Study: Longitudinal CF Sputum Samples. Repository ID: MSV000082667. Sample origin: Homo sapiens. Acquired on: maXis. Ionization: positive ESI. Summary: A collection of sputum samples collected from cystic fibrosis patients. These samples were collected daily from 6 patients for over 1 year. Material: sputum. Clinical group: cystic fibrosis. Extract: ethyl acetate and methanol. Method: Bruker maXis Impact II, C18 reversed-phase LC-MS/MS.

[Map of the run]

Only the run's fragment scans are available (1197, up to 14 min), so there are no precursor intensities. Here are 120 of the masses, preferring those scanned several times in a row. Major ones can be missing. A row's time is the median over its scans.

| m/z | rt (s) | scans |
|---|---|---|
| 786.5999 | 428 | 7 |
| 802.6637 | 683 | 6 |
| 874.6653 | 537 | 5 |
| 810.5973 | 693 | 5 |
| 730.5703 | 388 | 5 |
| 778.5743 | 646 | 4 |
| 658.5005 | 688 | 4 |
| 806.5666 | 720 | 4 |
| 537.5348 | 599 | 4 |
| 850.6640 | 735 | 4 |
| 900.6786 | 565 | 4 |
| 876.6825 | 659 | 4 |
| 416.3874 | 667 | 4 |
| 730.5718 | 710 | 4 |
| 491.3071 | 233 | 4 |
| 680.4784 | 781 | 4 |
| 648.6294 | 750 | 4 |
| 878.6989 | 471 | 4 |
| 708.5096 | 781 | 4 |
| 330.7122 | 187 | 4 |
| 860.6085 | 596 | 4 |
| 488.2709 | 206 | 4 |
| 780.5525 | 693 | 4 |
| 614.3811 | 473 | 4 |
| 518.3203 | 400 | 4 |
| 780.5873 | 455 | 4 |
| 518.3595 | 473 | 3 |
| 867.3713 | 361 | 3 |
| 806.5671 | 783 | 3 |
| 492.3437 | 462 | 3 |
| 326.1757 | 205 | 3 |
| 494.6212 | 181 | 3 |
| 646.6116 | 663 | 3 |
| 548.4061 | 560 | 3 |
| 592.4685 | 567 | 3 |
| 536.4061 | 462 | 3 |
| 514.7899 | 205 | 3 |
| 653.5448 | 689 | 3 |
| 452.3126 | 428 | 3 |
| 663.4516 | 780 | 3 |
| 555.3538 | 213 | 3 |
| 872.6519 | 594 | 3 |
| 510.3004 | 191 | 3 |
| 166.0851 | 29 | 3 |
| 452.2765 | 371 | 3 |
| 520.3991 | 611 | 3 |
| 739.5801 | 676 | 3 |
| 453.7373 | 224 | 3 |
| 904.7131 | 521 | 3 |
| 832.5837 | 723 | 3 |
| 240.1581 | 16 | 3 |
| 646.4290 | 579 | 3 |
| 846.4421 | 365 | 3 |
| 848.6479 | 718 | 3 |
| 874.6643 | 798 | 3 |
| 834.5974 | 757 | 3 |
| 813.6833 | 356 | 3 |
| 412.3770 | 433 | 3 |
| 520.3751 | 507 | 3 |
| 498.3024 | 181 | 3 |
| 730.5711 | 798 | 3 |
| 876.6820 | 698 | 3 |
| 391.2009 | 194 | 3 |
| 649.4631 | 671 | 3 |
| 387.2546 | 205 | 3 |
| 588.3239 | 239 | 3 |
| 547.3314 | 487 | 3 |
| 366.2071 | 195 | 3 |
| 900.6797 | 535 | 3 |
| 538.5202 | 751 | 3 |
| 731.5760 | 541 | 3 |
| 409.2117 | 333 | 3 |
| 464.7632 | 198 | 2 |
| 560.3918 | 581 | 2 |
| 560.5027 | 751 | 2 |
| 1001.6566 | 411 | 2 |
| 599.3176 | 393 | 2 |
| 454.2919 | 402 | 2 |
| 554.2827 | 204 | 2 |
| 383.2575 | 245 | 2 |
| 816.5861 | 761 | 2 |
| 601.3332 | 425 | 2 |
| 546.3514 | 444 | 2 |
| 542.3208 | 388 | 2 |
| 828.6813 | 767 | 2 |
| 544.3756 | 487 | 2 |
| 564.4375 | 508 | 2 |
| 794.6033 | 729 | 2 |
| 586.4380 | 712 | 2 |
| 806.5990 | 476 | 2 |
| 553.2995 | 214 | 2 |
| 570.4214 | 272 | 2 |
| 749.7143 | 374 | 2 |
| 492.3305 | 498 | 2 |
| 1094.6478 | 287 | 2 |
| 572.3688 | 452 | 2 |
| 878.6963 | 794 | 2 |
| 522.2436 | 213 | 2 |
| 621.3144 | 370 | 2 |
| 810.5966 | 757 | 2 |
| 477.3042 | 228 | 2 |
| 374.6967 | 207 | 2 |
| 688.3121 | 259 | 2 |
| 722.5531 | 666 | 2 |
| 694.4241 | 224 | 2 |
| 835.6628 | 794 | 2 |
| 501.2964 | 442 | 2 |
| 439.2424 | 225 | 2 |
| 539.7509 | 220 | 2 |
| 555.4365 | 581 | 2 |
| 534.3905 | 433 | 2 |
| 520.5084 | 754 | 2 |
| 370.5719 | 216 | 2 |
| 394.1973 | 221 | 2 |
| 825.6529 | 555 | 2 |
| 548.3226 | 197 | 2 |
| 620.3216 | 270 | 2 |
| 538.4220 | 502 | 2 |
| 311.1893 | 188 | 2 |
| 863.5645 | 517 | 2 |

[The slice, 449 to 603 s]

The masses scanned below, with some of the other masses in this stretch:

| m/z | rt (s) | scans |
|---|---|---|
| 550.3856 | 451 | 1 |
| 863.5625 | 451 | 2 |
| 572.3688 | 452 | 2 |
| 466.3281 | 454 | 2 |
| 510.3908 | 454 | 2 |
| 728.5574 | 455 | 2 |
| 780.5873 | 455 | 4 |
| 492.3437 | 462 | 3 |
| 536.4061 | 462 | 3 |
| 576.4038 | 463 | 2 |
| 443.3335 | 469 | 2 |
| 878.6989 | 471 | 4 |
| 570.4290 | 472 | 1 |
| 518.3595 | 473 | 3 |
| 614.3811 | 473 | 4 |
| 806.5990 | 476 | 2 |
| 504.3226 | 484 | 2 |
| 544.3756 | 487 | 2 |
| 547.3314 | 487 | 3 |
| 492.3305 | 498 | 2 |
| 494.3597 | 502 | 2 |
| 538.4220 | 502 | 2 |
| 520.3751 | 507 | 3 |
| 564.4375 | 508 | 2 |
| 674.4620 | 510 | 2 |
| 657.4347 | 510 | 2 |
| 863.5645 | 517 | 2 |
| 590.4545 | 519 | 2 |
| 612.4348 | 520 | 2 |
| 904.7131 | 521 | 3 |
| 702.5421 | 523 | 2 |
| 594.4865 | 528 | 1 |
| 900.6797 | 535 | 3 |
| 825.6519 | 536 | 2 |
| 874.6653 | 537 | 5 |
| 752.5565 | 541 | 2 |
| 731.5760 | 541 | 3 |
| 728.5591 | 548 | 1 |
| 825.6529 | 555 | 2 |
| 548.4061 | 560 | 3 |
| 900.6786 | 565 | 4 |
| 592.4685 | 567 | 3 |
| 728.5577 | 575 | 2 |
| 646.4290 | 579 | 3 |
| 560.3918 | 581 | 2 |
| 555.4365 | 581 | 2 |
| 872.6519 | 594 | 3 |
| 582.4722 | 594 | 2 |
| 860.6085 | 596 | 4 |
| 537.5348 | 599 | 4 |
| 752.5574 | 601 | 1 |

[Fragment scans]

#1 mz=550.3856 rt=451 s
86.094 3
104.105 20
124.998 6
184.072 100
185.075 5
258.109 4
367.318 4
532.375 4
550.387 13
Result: Fragments are those of a lysophosphatidylcholine. Mass fits LPC 20:1, C28H56NO7P, as [M+H]+.
Peak assignments: 104.105 = C5H14NO+ | 550.387 = C28H57NO7P+ (precursor)

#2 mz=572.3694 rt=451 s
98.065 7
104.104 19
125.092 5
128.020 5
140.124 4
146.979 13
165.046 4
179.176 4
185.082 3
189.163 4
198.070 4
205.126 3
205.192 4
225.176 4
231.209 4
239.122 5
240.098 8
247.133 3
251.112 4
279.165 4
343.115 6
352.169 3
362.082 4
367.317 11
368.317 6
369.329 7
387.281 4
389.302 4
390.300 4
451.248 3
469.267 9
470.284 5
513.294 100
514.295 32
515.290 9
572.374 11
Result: Appears at about the same time as scan 1, and the two masses fit one molecule, C28H56NO7P, as [M+H]+ there and [M+Na]+ here. The ion is then C28H56NNaO7P+.
Peak assignments: 125.092 = C6H14NaO+ | 189.163 = C14H21+ | 239.122 = C11H20NaO4+ | 469.267 = C23H43NaO6P+ | 513.294 = C25H47NaO7P+ loss of C3H9N

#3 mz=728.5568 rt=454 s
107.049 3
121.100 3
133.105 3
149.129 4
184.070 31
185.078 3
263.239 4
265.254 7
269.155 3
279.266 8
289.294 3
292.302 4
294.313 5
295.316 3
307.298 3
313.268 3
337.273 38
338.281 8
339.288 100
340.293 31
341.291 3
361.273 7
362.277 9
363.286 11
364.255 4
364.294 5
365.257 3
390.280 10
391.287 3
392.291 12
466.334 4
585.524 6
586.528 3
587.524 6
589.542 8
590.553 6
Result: [M+H]+ of PE O-36:3, C41H78NO7P. (p = 0.92).
Peak assignments: 279.266 = C19H35O+ | 294.313 = C20H40N+ | 337.273 = C21H37O3+ | 339.288 = C21H39O3+ | 362.277 = C19H41NO3P+ | 363.286 = C23H39O3+ | 364.294 = C19H43NO3P+

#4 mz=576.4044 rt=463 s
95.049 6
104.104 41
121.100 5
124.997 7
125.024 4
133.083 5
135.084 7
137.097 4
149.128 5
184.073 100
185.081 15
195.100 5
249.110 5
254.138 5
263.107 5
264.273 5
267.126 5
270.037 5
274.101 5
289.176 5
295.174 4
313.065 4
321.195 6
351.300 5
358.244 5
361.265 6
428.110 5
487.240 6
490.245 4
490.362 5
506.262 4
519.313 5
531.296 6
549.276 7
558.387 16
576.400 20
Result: A weak lead: LPC 22:2, C30H58NO7P, [M+H]+. (p = 0.58).
Peak assignments: 95.049 = C6H7O+ | 121.100 = C9H13+ | 195.100 = C11H15O3+ | 249.110 = C14H17O4+ | 254.138 = C13H20NO4+ | 274.101 = C8H21NO7P+ | 289.176 = C18H25O3+ | 351.300 = C19H44O3P+ | 490.362 = C26H53NO5P+ loss of C4H6O2 | 558.387 = C30H57NO6P+ loss of H2O | 576.400 = C30H59NO7P+ (precursor)

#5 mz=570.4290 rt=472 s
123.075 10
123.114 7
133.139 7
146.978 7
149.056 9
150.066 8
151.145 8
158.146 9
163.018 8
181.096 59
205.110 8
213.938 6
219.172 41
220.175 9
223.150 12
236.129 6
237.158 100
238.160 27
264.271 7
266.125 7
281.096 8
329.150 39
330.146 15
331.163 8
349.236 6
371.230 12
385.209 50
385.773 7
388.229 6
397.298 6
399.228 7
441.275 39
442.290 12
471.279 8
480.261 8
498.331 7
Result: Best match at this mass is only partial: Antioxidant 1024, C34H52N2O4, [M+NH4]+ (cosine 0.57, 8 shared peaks).

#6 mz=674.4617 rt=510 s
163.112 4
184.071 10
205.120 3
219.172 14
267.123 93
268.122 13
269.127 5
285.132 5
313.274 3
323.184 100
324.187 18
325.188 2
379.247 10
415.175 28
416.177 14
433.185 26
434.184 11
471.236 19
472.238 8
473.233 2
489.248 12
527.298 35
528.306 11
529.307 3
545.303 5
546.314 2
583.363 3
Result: Ion formula C39H64NO8+; adduct and structure open. (p = 0.94).
Peak assignments: 163.112 = C11H15O+ | 219.172 = C15H23O+ | 267.123 = C17H17NO2+• | 268.122 = C21H16+• | 285.132 = C14H21O6+ | 323.184 = C18H27O5+ | 379.247 = C22H35O5+ | 416.177 = C23H28O7+• | 528.306 = C31H44O7+• | 545.303 = C31H45O8+

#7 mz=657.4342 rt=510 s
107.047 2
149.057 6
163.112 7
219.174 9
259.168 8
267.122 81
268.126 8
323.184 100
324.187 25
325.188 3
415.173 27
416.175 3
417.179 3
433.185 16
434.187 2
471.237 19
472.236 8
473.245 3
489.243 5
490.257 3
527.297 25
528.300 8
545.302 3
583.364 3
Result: Tentatively CC(C)(C)c1cc(CCC(=O)OCC(CO)(CO)COC(=O)CCc2cc(C(C)(C)C)c(O)c(C(C)(C)C)c2)cc(C(C)(C)C)c1O (C39H60O8, [M+H]+). (p = 0.64).
Candidates for C39H60O8 [M+H]+, with the chance of each: 0.64 CC(C)(C)c1cc(CCC(=O)OCC(CO)(CO)COC(=O)CCc2cc(C(C)(C)C)c(O)c(C(C)(C)C)c2)cc(C(C)(C)C)c1O | 0.07 CC(C)(C)c1cc(CCC(=O)OCC(C)(COC(=O)CCc2cc(C(C)(C)C)c(O)c(C(C)(C)C)c2)C(O)O)cc(C(C)(C)C)c1O | 0.29 other
Peak assignments: 219.174 = C15H23O+ | 259.168 = C17H23O2+ | 267.122 = C14H19O5+ | 323.184 = C18H27O5+ | 415.173 = C23H27O7+ | 433.185 = C23H29O8+ | 471.237 = C27H35O7+ | 489.243 = C27H37O8+ | 527.297 = C31H43O7+

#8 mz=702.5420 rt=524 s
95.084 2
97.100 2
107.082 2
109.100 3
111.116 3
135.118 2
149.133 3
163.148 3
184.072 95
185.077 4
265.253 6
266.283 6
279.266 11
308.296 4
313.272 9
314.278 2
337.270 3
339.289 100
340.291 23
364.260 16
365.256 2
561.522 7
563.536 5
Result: Ion formula C39H77NO7P+; adduct and structure open. (p = 1.00). Likely class: Glycerophospholipids.
Peak assignments: 266.283 = C18H36N+ | 279.266 = C19H35O+ | 313.272 = C19H37O3+ | 561.522 = C37H69O3+ | 563.536 = C37H71O3+

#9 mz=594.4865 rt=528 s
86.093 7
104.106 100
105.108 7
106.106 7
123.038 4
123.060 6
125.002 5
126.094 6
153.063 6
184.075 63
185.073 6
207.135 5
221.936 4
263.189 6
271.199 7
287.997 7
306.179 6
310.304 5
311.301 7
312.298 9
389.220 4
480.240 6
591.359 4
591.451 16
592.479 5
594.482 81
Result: Likely formula C32H68NO6P ([M+H]+, ion C32H69NO6P+). (p = 0.92).
Peak assignments: 104.106 = C5H14NO+ | 306.179 = C14H29NO4P+

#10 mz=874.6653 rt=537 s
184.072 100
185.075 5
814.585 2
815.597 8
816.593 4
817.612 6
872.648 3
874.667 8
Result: Level 3: PC O-44:7 | C52H92NO7P | [M+H]+.

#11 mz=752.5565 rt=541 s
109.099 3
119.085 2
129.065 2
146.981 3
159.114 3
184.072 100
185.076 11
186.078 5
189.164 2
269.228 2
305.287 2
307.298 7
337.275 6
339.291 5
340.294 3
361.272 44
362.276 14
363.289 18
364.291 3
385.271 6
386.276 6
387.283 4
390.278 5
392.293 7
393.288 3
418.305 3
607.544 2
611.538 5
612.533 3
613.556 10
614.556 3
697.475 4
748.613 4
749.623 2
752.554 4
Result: Ion formula C43H79NO7P+; adduct and structure open. (p = 0.99). Likely class: Glycerophospholipids.
Peak assignments: 307.298 = C21H39O+ | 361.272 = C23H37O3+ | 386.276 = C21H41NO3P+ | 390.278 = C27H36NO+ | 392.293 = C27H38NO+ | 611.538 = C41H71O3+ | 752.554 = C43H79NO7P+ (precursor)

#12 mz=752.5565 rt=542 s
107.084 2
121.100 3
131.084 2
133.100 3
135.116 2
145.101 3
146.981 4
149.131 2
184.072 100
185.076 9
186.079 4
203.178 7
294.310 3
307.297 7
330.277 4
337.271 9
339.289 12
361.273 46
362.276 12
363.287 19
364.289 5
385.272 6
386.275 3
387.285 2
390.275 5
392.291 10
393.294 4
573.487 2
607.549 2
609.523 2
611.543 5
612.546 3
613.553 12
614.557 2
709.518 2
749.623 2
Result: Ion formula C43H79NO7P+; adduct and structure open. (p = 0.99).
Peak assignments: 203.178 = C15H23+ | 307.297 = C21H39O+ | 330.277 = C22H36NO+ | 337.271 = C21H37O3+ | 339.289 = C24H37N+• | 361.273 = C23H37O3+ | 363.287 = C23H39O3+ | 385.272 = C25H37O3+ | 613.553 = C41H73O3+

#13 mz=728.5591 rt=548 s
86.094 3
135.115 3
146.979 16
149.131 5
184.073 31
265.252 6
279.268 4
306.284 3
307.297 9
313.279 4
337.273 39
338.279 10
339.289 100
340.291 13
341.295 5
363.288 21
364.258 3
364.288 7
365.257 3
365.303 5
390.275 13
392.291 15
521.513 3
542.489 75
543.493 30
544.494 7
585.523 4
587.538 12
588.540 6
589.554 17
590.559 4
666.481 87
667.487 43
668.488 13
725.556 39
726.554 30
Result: Ion formula C41H79NO7P+; adduct and structure open. (p = 1.00). Likely class: Glycerophospholipids.
Peak assignments: 149.131 = C11H17+ | 307.297 = C21H39O+ | 363.288 = C23H39O3+ | 365.303 = C23H41O3+ | 542.489 = C36H64NO2+ | 585.523 = C39H69O3+ | 587.538 = C39H71O3+ | 588.540 = C35H75NO3P+ | 589.554 = C39H73O3+ | 666.481 = C38H69NO6P+

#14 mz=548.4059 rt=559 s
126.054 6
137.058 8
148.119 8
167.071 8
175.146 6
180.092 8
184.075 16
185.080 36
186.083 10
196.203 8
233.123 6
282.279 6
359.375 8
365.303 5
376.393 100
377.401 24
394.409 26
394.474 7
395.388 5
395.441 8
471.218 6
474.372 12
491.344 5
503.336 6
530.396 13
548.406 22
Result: Best ion formula, uncertain: C29H59NO6P+. (p = 0.83).
Peak assignments: 126.054 = C6H8NO2+ | 137.058 = C8H9O2+ | 175.146 = C13H19+ | 196.203 = C13H26N+ | 365.303 = C23H41O3+ | 376.393 = C26H50N+ | 491.344 = C26H52O6P+ loss of C3H7N | 530.396 = C29H57NO5P+ loss of H2O | 548.406 = C29H59NO6P+ (precursor)

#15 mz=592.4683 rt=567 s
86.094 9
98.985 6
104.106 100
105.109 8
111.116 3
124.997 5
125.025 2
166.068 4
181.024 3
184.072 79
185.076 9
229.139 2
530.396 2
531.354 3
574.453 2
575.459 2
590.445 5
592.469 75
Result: [M+H]+ of LPC O-24:1, C32H66NO6P. (p = 0.90).
Peak assignments: 104.106 = C5H14NO+ | 592.469 = C32H67NO6P+ (precursor)

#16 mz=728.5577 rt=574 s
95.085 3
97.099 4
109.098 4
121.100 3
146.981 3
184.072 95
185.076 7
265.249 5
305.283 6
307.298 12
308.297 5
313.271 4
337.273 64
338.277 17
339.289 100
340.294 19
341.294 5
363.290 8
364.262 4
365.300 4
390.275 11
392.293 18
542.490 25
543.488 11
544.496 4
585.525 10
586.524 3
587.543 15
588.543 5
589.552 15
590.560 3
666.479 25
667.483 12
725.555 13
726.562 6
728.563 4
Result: Ion formula C41H79NO7P+; adduct and structure open. (p = 1.00).
Peak assignments: 265.249 = C18H33O+ | 305.283 = C21H37O+ | 307.298 = C21H39O+ | 313.271 = C19H37O3+ | 337.273 = C21H37O3+ | 365.300 = C23H41O3+ | 392.293 = C27H38NO+ | 542.490 = C36H64NO2+ | 588.543 = C35H75NO3P+ | 589.552 = C39H73O3+ | 666.479 = C38H69NO6P+

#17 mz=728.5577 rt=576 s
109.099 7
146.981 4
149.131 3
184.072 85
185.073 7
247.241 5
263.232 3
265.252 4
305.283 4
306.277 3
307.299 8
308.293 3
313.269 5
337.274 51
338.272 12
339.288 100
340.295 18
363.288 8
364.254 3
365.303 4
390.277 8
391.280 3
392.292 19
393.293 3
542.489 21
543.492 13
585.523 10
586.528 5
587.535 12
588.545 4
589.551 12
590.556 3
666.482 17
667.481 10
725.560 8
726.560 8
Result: Ion formula C41H79NO7P+; adduct and structure open. (p = 1.00).
Peak assignments: 247.241 = C18H31+ | 265.252 = C18H33O+ | 337.274 = C24H35N+• | 339.288 = C21H39O3+ | 363.288 = C23H39O3+ | 365.303 = C23H41O3+ | 390.277 = C27H36NO+ | 392.292 = C27H38NO+ | 542.489 = C36H64NO2+ | 585.523 = C39H69O3+ | 587.535 = C39H71O3+ | 589.551 = C39H73O3+ | 666.482 = C38H69NO6P+

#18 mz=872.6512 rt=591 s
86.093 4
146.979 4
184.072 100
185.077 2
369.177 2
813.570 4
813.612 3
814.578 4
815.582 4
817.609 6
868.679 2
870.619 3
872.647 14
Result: Ion formula C50H92NNaO7P+; adduct and structure open. (p = 0.92). Likely class: Glycerophospholipids. This ion alone may not settle the call.
Peak assignments: 813.570 = C47H83NaO7P+ loss of C3H9N | 815.582 = C47H85NaO7P+ loss of C3H7N | 817.609 = C49H86O7P+ | 872.647 = C50H92NNaO7P+ (precursor)

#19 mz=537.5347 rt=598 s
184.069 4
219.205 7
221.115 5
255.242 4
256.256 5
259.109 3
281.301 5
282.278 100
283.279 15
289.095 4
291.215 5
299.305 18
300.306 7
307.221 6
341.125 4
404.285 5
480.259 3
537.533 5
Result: Likely formula C34H68N2O2 ([M+H]+, ion C34H69N2O2+). (p = 0.93).
Candidates for C34H68N2O2 [M+H]+, with the chance of each: 0.52 N-[2-(hexadecanoylamino)ethyl]hexadecanamide, CCCCCCCCCCCCCCCC(=O)NCCNC(=O)CCCCCCCCCCCCCCC | 0.48 other
Peak assignments: 219.205 = C11H27N2O2+ | 282.278 = C18H36NO+ | 299.305 = C18H39N2O+ | 537.533 = C34H69N2O2+ (precursor)

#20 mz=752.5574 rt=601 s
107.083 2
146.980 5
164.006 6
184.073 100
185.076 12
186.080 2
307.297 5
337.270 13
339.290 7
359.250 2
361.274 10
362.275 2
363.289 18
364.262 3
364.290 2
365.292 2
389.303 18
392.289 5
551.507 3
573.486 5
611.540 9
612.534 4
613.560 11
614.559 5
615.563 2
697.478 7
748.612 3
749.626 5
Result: Ion formula C43H79NO7P+; adduct and structure open. (p = 0.98).
Peak assignments: 307.297 = C21H39O+ | 337.270 = C21H37O3+ | 361.274 = C26H35N+• | 389.303 = C25H41O3+

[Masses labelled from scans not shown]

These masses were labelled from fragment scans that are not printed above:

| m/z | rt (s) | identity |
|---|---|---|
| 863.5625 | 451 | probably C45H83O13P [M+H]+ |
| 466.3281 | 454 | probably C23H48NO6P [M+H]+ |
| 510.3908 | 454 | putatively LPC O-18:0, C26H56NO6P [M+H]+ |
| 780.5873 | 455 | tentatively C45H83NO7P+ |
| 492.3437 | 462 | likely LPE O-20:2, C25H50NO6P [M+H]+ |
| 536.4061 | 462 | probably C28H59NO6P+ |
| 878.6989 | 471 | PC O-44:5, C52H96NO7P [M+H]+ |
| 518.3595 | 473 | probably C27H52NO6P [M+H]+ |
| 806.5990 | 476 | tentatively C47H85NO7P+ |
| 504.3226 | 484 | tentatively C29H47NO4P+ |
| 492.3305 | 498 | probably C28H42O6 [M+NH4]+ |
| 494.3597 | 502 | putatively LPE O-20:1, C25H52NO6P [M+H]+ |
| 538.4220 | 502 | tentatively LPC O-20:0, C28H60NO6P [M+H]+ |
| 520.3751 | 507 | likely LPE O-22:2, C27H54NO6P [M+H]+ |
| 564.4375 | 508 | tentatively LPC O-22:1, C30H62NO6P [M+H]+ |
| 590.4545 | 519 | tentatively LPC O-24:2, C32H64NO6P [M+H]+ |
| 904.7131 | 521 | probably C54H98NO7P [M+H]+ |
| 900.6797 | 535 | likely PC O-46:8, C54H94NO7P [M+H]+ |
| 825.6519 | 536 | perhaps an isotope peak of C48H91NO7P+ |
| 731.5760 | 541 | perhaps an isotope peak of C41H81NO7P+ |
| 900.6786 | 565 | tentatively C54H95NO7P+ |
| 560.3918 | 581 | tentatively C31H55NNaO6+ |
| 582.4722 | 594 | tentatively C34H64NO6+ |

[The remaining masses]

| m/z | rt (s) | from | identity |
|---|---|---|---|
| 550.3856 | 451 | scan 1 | LPC 20:1, C28H56NO7P [M+H]+ |
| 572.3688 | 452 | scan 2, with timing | probably [M+Na]+ of the molecule that gives 550.3856 (LPC 20:1) |
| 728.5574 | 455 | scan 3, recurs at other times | PE O-36:3, C41H78NO7P [M+H]+ (perhaps background, or a peak's tail) |
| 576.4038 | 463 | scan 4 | tentatively LPC 22:2, C30H58NO7P [M+H]+ |
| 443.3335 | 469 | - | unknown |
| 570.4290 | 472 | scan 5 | unknown |
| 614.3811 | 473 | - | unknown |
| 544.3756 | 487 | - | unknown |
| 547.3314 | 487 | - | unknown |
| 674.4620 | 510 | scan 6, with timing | probably [M+NH4]+ of the molecule that gives 657.4347 (C39H60O8), usually a lab contaminant |
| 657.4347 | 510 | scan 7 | tentatively CC(C)(C)c1cc(CCC(=O)OCC(CO)(CO)COC(=O)CCc2cc(C(C)(C)C)c(O)c(C(C)(C)C)c2)cc(C(C)(C)C)c1O, C39H60O8 [M+H]+, usually a lab contaminant |
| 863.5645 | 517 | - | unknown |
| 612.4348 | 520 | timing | probably [M+Na]+ of the molecule that gives 590.4545 (tentatively LPC O-24:2) |
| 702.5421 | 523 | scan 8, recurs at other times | C39H77NO7P+ (perhaps background, or a peak's tail) |
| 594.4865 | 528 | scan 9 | probably C32H68NO6P [M+H]+ |
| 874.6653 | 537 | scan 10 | PC O-44:7, C52H92NO7P [M+H]+ |
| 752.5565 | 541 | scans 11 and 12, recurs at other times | C43H79NO7P+ (perhaps background, or a peak's tail) |
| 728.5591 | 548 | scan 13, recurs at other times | C41H79NO7P+ (perhaps background, or a peak's tail) |
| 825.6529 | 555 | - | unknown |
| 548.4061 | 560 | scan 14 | tentatively C29H59NO6P+ |
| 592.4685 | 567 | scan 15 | LPC O-24:1, C32H66NO6P [M+H]+ |
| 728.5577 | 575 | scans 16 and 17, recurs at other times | C41H79NO7P+ (perhaps background, or a peak's tail) |
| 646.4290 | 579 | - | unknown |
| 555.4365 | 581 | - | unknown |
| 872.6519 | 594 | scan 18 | probably C50H92NNaO7P+ |
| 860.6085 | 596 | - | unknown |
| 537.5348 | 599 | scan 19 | probably C34H68N2O2 [M+H]+ |
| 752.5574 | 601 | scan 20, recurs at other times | C43H79NO7P+ (perhaps background, or a peak's tail) |

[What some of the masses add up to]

- At 451 s, 2 masses probably come from one molecule, LPC 20:1 (C28H56NO7P): 550.3856 [M+H]+ and 572.3688 [M+Na]+.
- At 510 s, 2 masses probably come from one molecule, tentatively CC(C)(C)c1cc(CCC(=O)OCC(CO)(CO)COC(=O)CCc2cc(C(C)(C)C)c(O)c(C(C)(C)C)c2)cc(C(C)(C)C)c1O (C39H60O8), usually a lab contaminant: 657.4347 [M+H]+ and 674.4620 [M+NH4]+.
- At 519 s, 2 masses probably come from one molecule, tentatively LPC O-24:2 (C32H64NO6P): 590.4545 [M+H]+ and 612.4348 [M+Na]+.